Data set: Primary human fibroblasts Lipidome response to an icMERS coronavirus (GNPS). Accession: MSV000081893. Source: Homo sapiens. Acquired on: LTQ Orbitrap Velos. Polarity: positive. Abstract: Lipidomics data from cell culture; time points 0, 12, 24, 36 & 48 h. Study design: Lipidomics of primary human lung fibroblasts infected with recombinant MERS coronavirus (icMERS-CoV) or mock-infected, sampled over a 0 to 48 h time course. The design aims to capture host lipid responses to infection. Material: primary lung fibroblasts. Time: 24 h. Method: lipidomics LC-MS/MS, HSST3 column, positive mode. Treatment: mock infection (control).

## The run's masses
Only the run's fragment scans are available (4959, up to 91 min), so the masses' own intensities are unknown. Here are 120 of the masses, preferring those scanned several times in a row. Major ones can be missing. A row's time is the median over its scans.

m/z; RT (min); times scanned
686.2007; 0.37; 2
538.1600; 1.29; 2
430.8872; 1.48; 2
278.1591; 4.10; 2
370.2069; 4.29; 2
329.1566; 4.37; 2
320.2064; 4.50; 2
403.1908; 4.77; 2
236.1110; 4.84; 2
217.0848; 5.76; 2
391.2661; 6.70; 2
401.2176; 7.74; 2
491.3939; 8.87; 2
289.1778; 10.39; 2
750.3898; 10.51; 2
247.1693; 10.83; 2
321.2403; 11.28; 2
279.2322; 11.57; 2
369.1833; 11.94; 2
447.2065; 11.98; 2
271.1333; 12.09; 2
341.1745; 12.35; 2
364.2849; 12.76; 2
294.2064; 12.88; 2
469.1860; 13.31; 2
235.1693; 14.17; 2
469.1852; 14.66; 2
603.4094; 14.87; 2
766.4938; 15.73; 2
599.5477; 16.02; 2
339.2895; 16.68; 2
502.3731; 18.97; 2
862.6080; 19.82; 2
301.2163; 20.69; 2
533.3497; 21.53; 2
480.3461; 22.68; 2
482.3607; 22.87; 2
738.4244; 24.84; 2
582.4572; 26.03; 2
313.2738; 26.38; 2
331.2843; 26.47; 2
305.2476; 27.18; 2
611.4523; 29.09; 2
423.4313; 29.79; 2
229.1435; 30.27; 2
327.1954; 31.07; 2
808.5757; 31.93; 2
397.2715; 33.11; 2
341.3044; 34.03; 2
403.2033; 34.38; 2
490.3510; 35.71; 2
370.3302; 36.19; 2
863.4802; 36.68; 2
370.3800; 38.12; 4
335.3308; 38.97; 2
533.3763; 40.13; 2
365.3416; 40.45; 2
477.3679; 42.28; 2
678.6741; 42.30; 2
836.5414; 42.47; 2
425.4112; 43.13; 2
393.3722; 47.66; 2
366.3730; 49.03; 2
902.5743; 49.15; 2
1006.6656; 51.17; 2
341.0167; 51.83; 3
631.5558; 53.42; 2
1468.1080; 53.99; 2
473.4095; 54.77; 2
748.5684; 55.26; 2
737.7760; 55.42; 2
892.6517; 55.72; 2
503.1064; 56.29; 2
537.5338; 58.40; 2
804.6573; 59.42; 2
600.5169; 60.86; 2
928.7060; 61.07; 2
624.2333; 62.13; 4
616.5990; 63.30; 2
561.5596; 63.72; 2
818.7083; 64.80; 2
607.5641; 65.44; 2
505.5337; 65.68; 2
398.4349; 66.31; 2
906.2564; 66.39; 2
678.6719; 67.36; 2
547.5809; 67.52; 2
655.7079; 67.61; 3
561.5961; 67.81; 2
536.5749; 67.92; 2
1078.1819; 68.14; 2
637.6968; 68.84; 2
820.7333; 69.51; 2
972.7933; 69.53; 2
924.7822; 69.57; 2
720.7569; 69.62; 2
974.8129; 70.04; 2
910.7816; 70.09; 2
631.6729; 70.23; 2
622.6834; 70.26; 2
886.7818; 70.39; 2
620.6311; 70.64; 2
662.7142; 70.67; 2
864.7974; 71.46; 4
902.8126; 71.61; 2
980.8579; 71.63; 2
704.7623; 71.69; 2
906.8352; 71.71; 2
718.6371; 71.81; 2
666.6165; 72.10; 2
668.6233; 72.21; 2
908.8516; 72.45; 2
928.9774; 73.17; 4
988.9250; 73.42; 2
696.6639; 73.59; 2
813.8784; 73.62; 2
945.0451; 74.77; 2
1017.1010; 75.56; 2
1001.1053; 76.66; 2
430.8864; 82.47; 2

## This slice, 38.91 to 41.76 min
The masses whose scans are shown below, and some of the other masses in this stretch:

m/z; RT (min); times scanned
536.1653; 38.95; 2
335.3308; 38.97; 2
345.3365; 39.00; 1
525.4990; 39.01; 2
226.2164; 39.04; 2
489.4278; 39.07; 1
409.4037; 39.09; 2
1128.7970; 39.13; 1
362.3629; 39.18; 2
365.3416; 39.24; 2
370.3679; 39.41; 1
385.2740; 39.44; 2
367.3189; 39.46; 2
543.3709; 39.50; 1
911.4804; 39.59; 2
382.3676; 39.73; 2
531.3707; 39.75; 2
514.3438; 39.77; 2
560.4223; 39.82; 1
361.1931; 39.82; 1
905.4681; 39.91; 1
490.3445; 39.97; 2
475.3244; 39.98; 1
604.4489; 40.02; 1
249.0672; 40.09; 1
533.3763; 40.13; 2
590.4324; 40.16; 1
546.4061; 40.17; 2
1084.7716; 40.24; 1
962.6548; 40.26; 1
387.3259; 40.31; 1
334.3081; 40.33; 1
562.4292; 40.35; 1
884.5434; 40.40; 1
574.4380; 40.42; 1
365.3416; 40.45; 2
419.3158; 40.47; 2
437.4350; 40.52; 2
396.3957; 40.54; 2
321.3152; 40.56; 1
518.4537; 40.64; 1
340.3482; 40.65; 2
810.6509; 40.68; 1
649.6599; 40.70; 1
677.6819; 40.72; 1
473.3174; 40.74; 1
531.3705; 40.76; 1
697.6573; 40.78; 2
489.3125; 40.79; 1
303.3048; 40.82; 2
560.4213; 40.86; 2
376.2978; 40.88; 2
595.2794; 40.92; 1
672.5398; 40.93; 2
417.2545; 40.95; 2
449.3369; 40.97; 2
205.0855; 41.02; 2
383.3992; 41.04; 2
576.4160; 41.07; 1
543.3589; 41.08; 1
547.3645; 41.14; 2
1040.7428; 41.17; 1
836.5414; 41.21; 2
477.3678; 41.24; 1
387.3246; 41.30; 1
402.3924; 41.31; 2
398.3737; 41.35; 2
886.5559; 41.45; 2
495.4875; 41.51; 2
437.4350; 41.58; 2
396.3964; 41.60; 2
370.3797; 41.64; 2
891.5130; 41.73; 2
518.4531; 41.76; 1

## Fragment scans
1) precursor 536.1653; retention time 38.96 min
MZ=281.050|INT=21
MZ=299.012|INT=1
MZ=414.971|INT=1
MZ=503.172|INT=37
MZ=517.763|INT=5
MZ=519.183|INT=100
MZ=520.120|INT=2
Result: Reads as siloxane background ion. A better scan would help confirm this.

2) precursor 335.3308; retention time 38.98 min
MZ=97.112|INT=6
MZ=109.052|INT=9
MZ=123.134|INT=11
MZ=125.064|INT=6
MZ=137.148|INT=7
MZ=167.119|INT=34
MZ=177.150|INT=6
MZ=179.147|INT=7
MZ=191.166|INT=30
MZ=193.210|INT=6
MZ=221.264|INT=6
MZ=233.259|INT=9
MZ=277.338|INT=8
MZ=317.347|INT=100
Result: The ion is C23H43O+. A better scan would help confirm this. Some main peaks are unassigned, so the spectrum may be mixed.

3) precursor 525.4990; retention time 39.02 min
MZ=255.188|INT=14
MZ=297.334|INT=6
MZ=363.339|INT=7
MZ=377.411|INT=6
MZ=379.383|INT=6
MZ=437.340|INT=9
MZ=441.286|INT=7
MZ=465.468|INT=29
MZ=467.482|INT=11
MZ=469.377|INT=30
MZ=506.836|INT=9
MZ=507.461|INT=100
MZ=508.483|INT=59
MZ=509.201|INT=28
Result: Tentative composition C32H65N2O3+. A better scan would help confirm this.
Peak formulas, by exact mass: 467.482: C31H63O2+; 465.468: C31H61O2+; 377.411: C27H53+

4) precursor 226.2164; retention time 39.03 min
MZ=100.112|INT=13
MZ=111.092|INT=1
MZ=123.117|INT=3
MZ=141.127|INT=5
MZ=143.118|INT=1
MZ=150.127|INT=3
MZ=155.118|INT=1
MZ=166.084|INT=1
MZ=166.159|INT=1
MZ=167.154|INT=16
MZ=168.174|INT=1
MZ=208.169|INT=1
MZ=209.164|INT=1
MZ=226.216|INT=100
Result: Fragments with one fitting formula: 168.174 C11H22N+, 100.112 C6H14N+. No confident formula. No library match.

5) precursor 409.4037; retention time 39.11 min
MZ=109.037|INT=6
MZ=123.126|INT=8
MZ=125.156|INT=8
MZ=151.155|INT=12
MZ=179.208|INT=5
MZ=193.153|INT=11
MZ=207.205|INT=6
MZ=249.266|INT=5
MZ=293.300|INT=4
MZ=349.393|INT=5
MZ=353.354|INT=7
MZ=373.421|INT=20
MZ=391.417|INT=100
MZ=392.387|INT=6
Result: The ion is C27H53O2+. A better scan would help confirm this. Some main peaks are unassigned, so the spectrum may be mixed.

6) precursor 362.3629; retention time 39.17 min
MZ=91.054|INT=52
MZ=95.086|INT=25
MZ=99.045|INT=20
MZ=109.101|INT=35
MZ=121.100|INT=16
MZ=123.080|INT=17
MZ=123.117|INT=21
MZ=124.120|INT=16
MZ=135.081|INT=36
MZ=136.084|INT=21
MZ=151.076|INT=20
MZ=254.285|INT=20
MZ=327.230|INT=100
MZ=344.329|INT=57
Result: Fragments with one fitting formula: 95.086 C7H11+, 91.054 C7H7+. Commonly read as 91.054 (benzyl or tropylium), though other structures fit. No confident formula. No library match.

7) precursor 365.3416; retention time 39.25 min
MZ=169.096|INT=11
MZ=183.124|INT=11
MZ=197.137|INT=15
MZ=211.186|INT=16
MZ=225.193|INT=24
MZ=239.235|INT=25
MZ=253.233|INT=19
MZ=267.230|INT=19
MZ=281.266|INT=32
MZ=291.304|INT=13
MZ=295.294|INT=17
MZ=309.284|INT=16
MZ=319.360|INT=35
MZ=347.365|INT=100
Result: The ion is C24H45O2+. A better scan would help confirm this. Some main peaks are unassigned, so the spectrum may be mixed.

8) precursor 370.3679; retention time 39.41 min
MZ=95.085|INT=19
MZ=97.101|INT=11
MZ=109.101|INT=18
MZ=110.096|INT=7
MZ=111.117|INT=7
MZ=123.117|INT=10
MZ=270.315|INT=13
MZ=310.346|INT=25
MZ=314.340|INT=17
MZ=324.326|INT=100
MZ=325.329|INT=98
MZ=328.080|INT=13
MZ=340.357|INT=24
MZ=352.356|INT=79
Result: Tentative composition C23H48NO2+. A better scan would help confirm this.
Peak formulas, by exact mass: 352.356: C23H46NO+; 340.357: C22H46NO+; 324.326: C21H42NO+; 314.340: C20H44NO+; 310.346: C21H44N+; 270.315: C18H40N+; 123.117: C9H15+; 111.117: C8H15+; 110.096: C7H12N+; 109.101: C8H13+; 97.101: C7H13+; 95.085: C7H11+

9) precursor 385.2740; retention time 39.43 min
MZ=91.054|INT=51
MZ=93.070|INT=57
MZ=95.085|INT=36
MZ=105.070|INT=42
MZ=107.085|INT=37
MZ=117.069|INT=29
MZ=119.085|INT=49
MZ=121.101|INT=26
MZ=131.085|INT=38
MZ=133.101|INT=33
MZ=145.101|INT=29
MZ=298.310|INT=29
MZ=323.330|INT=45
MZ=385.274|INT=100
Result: The ion is C25H37O3+.
Peak formulas, by exact mass: 385.274: C25H37O3+ (precursor); 145.101: C11H13+; 133.101: C10H13+; 131.085: C10H11+; 121.101: C9H13+; 119.085: C9H11+; 117.069: C9H9+; 107.085: C8H11+; 105.070: C8H9+; 95.085: C7H11+; 93.070: C7H9+; 91.054: C7H7+

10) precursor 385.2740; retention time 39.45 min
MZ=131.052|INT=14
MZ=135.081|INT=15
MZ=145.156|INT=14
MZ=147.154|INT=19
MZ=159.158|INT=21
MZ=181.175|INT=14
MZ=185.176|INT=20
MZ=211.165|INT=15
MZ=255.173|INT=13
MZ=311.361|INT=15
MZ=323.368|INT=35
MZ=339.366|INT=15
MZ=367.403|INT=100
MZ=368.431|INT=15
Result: The ion is C25H37O3+. A better scan would help confirm this.

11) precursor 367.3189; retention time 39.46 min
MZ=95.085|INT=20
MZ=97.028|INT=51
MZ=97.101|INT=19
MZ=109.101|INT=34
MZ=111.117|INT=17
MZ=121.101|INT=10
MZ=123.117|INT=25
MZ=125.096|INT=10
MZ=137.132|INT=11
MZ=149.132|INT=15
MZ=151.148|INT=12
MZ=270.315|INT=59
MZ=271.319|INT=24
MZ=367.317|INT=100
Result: Fragments with one fitting formula: 111.117 C8H15+, 97.101 C7H13+. No confident formula. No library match.

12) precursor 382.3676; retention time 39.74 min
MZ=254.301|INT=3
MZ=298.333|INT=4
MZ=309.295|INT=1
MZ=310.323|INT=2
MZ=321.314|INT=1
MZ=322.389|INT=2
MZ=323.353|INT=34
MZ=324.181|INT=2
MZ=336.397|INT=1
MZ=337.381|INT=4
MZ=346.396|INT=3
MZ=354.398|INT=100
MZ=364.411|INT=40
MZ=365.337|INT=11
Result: The ion is C24H48NO2+. A better scan would help confirm this. Some main peaks are unassigned, so the spectrum may be mixed.

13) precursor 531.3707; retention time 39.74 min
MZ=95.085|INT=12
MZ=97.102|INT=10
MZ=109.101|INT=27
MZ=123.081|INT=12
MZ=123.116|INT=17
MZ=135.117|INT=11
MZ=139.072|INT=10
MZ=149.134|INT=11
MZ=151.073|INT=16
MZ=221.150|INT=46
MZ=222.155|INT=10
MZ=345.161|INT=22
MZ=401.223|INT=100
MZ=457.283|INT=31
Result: Fragments with one fitting formula: 149.134 C11H17+, 135.117 C10H15+, 97.102 C7H13+. No confident formula. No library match.

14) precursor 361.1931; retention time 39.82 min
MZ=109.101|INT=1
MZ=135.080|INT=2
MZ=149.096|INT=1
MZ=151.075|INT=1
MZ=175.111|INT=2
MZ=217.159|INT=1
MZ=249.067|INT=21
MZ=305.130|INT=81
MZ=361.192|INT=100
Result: Likely formula C21H29O3P ([M+H]+, ion C21H30O3P+). Class: Benzene and substituted derivatives.
Possible structures for C21H29O3P [M+H]+ (probability): 0.20 CC(C)(C)c1ccc(OP(C)(=O)Oc2ccc(C(C)(C)C)cc2)cc1; 0.04 CC(C)(C)c1ccccc1OP(C)(=O)Oc1ccccc1C(C)(C)C (in silico); 0.76 none of these
Peak formulas, by exact mass: 361.192: C21H30O3P+ (precursor); 305.130: C17H22O3P+; 249.067: C13H14O3P+

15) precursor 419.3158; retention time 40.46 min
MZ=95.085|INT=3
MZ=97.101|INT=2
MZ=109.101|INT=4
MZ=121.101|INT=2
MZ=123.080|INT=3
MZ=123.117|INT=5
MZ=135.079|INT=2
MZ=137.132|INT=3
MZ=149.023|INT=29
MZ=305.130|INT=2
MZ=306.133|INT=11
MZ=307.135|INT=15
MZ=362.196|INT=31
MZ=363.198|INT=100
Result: The ion is C26H43O4+. A better scan would help confirm this. Some main peaks are unassigned, so the spectrum may be mixed.

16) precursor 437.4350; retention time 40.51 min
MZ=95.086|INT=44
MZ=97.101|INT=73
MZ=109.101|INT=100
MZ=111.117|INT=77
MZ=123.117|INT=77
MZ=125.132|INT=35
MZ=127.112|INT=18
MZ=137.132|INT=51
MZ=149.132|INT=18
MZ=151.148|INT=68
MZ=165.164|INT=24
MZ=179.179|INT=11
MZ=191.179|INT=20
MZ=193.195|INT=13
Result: Likely formula C29H56O2 ([M+H]+, ion C29H57O2+).
Peak formulas, by exact mass: 193.195: C14H25+; 191.179: C14H23+; 179.179: C13H23+; 165.164: C12H21+; 151.148: C11H19+; 149.132: C11H17+; 137.132: C10H17+; 127.112: C8H15O+; 125.132: C9H17+; 123.117: C9H15+; 111.117: C8H15+; 109.101: C8H13+; 97.101: C7H13+; 95.086: C7H11+

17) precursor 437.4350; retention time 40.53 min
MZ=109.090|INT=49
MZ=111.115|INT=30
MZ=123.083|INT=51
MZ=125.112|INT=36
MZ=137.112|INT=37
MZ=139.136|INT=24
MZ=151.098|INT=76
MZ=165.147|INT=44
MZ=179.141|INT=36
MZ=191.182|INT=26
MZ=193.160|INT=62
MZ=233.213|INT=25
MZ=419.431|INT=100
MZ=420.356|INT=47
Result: Tentative composition C29H57O2+. A better scan would help confirm this. Some main peaks are unassigned, so the spectrum may be mixed.

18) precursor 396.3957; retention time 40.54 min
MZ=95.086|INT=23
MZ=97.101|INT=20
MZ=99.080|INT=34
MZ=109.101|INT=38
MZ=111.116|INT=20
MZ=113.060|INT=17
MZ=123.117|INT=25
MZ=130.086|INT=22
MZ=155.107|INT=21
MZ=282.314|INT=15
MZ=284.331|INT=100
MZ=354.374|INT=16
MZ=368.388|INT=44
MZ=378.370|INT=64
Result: Fragments with one fitting formula: 111.116 C8H15+, 97.101 C7H13+, 95.086 C7H11+. No confident formula. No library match.

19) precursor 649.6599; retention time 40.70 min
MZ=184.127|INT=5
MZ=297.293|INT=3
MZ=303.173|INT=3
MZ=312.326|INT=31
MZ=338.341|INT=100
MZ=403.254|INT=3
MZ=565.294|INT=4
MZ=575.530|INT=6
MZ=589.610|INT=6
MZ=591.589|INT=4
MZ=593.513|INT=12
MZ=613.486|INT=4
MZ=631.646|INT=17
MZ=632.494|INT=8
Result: Losses from the precursor: H2O to 631.646. Formula candidates: C42H85N2O2+, score 0.60. Top candidate: [M+H]+ of C42H84N2O2. If C42H85N2O2+: assigned ions: 631.646 C42H83N2O+, 338.341 C22H44NO+, 312.326 C20H42NO+. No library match.

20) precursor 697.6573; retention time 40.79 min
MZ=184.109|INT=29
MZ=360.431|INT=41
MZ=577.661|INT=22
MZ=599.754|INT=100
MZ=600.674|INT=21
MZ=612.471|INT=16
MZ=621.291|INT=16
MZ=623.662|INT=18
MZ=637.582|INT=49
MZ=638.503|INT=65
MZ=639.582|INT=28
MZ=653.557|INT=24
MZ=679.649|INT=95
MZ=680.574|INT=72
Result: Tentative composition C44H86N2NaO2+. This ion alone may not settle the call.

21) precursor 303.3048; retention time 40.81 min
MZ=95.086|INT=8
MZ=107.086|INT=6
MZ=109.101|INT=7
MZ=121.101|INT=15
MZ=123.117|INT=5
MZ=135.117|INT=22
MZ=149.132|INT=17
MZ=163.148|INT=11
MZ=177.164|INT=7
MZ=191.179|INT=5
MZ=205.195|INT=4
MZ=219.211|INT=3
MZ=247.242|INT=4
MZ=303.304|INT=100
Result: The ion is C22H39+.
Possible structures for C22H38 [M+H]+ (probability): 0.11 CCC=CCC=CCC=CCC=CCCCCCCCCC (in silico); 0.89 none of these
Peak formulas, by exact mass: 303.304: C22H39+ (precursor); 247.242: C18H31+; 219.211: C16H27+; 205.195: C15H25+; 191.179: C14H23+; 177.164: C13H21+; 163.148: C12H19+; 149.132: C11H17+; 135.117: C10H15+; 123.117: C9H15+; 121.101: C9H13+; 109.101: C8H13+; 107.086: C8H11+; 95.086: C7H11+

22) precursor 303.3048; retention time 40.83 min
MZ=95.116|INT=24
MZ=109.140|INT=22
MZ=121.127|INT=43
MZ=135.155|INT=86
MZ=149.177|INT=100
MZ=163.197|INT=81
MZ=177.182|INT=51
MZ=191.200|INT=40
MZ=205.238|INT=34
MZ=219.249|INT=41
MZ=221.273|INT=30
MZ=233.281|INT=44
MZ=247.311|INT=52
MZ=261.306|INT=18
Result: The ion is C22H39+. A better scan would help confirm this. Some main peaks are unassigned, so the spectrum may be mixed.

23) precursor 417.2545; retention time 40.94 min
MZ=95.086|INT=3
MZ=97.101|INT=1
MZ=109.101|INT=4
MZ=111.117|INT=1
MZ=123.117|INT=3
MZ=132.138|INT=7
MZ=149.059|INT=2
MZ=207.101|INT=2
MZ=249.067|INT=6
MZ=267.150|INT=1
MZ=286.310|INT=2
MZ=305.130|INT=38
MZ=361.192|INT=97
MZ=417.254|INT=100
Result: Tentative composition C23H29N8+. A better scan would help confirm this.

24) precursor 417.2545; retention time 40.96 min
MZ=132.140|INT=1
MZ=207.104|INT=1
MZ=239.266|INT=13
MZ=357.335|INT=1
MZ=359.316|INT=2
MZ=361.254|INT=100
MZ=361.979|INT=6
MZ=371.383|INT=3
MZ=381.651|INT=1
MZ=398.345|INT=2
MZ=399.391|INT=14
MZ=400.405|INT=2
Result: Tentative composition C23H29N8+. A better scan would help confirm this. Some main peaks are unassigned, so the spectrum may be mixed.

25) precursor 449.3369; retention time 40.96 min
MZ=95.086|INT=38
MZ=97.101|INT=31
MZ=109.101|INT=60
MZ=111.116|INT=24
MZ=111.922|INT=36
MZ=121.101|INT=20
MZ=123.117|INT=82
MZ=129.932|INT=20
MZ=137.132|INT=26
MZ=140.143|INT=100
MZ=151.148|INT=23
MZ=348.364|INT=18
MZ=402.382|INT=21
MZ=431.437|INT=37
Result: Fragments with one fitting formula: 140.143 C9H18N+, 111.116 C8H15+, 97.101 C7H13+, 95.086 C7H11+. Formula candidates: C26H45N2O4+, score 0.12. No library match.

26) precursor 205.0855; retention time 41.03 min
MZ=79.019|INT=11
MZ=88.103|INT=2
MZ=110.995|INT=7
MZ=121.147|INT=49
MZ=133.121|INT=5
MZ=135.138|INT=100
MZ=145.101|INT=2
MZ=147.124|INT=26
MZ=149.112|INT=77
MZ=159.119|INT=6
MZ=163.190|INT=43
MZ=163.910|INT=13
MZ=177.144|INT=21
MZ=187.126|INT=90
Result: The ion is C12H13O3+. A better scan would help confirm this. Some main peaks are unassigned, so the spectrum may be mixed.

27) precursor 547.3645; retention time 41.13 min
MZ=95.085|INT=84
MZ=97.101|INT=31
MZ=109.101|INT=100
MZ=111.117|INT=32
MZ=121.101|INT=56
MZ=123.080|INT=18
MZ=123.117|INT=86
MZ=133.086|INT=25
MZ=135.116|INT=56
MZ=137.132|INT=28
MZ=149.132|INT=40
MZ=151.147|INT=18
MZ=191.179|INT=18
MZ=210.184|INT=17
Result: Fragments with one fitting formula: 111.117 C8H15+, 97.101 C7H13+. Formula candidates: C32H51O7+, score 0.16. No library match.

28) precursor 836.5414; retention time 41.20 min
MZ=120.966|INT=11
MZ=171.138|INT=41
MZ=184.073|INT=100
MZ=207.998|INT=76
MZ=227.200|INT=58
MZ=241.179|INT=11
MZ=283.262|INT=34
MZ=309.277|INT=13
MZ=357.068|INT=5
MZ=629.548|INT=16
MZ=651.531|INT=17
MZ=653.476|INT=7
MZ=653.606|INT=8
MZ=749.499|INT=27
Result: A weak lead: PS 40:6, C46H78NO10P, [M+H]+.
Peak formulas, by exact mass: 309.277: C20H37O2+; 283.262: C18H35O2+; 241.179: C14H25O3+; 227.200: C14H27O2+; 184.073: C5H15NO4P+; 171.138: C10H19O2+

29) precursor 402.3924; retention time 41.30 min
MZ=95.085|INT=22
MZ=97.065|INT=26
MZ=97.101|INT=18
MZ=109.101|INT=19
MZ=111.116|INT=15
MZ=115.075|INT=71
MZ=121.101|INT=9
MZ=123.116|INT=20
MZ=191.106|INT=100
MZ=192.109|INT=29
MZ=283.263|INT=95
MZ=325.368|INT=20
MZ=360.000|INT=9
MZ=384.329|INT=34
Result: Fragments with one fitting formula: 111.116 C8H15+, 109.101 C8H13+, 97.101 C7H13+. Formula candidates: C24H52NO3+, score 0.23. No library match.

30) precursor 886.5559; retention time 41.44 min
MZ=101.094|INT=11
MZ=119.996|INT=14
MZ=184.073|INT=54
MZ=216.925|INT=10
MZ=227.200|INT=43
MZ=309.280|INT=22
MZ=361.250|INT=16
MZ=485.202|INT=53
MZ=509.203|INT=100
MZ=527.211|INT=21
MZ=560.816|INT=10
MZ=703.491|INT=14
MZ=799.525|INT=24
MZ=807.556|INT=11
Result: Tentative composition C50H81NO10P+. This ion alone may not settle the call.
Peak formulas, by exact mass: 799.525: C47H76O8P+; 309.280: C20H37O2+; 227.200: C14H27O2+; 184.073: C5H15NO4P+

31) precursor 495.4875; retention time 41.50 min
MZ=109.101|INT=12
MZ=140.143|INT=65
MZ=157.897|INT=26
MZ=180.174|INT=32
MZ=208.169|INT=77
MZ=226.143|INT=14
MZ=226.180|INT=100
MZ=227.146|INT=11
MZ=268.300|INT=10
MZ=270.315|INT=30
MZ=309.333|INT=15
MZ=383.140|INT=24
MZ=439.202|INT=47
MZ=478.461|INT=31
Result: Tentative composition C31H63N2O2+.
Peak formulas, by exact mass: 478.461: C31H60NO2+; 270.315: C18H40N+; 268.300: C18H38N+; 226.180: C13H24NO2+; 208.169: C13H22NO+; 180.174: C12H22N+; 140.143: C9H18N+; 109.101: C8H13+

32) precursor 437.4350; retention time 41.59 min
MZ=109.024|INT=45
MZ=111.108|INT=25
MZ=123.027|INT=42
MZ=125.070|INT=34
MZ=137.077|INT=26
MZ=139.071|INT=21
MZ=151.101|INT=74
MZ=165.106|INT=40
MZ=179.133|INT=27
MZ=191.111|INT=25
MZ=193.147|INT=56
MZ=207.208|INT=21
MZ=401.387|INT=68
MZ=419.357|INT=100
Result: The ion is C29H57O2+. A better scan would help confirm this. Some main peaks are unassigned, so the spectrum may be mixed.

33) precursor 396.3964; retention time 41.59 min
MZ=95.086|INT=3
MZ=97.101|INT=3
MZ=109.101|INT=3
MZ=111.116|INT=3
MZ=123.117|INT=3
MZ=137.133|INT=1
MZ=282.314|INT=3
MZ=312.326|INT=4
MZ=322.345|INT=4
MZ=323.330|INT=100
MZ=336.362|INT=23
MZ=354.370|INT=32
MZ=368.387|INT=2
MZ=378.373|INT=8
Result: Formula candidates: C24H50N3O+, score 0.09. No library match.

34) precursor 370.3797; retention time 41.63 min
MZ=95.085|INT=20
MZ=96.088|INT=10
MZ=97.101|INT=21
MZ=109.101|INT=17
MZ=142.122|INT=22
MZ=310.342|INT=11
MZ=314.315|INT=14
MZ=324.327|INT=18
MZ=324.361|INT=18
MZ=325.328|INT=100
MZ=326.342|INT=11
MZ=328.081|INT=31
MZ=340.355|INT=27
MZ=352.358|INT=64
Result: Losses from the precursor: C4H8 to 314.315. Fragments with one fitting formula: 97.101 C7H13+. No confident formula. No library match.

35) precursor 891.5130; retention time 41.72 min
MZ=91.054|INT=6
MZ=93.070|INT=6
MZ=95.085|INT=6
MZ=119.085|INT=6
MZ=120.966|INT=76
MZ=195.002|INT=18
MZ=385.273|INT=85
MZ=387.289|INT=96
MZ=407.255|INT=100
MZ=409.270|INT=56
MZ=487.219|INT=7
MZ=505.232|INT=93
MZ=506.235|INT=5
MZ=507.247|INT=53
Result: Likely formula C50H77O10P ([M+Na]+, ion C50H77NaO10P+). Class: Glycerophospholipids.
Peak formulas, by exact mass: 195.002: C3H9NaO6P+; 119.085: C9H11+; 95.085: C7H11+; 93.070: C7H9+; 91.054: C7H7+

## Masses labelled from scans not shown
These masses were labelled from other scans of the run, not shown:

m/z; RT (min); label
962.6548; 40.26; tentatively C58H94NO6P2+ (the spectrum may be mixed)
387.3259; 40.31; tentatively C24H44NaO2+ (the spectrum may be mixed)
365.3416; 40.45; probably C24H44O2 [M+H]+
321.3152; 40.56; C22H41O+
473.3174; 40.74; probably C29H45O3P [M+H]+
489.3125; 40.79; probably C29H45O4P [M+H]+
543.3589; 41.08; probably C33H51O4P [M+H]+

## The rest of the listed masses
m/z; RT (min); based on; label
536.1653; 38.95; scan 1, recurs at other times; probably a siloxane background ion (perhaps background, or a peak's tail)
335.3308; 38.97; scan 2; probably C23H43O+ (the spectrum may be mixed)
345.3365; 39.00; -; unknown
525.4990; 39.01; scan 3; tentatively C32H65N2O3+
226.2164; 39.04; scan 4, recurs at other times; unknown (perhaps background, or a peak's tail)
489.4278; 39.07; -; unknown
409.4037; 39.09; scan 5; probably C27H53O2+ (the spectrum may be mixed)
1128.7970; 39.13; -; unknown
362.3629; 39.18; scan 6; unknown
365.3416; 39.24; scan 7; probably C24H45O2+ (the spectrum may be mixed)
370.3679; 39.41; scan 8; tentatively C23H48NO2+
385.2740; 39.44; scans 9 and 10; C25H37O3+
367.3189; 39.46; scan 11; unknown
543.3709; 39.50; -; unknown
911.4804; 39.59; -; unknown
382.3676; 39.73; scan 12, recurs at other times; probably C24H48NO2+ (the spectrum may be mixed) (perhaps background, or a peak's tail)
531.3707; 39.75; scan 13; unknown
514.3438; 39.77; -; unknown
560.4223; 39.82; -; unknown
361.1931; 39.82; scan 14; probably C21H29O3P [M+H]+
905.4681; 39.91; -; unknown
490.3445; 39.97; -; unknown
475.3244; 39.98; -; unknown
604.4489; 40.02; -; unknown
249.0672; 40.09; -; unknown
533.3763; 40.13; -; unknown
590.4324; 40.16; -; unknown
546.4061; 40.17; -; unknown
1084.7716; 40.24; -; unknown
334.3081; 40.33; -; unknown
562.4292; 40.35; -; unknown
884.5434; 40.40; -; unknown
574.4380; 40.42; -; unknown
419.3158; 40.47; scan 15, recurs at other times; probably C26H43O4+ (the spectrum may be mixed) (perhaps background, or a peak's tail)
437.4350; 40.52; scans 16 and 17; probably C29H56O2 [M+H]+
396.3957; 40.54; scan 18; unknown
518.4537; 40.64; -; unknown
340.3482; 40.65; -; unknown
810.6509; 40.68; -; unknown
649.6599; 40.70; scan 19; unknown
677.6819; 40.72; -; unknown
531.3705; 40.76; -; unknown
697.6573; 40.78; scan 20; tentatively C44H86N2NaO2+
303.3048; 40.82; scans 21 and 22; C22H39+
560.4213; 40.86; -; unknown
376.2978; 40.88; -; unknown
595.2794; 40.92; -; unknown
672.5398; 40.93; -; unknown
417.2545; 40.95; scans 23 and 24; tentatively C23H29N8+
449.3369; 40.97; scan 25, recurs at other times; unknown (perhaps background, or a peak's tail)
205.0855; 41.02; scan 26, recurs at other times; probably C12H13O3+ (the spectrum may be mixed) (perhaps background, or a peak's tail)
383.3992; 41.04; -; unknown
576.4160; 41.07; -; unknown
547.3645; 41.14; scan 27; unknown
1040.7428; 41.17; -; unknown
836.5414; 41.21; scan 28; tentatively PS 40:6, C46H78NO10P [M+H]+
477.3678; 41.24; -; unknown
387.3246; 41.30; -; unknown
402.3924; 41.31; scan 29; unknown
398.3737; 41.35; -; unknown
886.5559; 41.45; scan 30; tentatively C50H81NO10P+
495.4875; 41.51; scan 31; tentatively C31H63N2O2+
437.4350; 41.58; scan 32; probably C29H57O2+ (the spectrum may be mixed)
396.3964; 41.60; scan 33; unknown
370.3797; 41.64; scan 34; unknown
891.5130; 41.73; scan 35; probably C50H77O10P [M+Na]+
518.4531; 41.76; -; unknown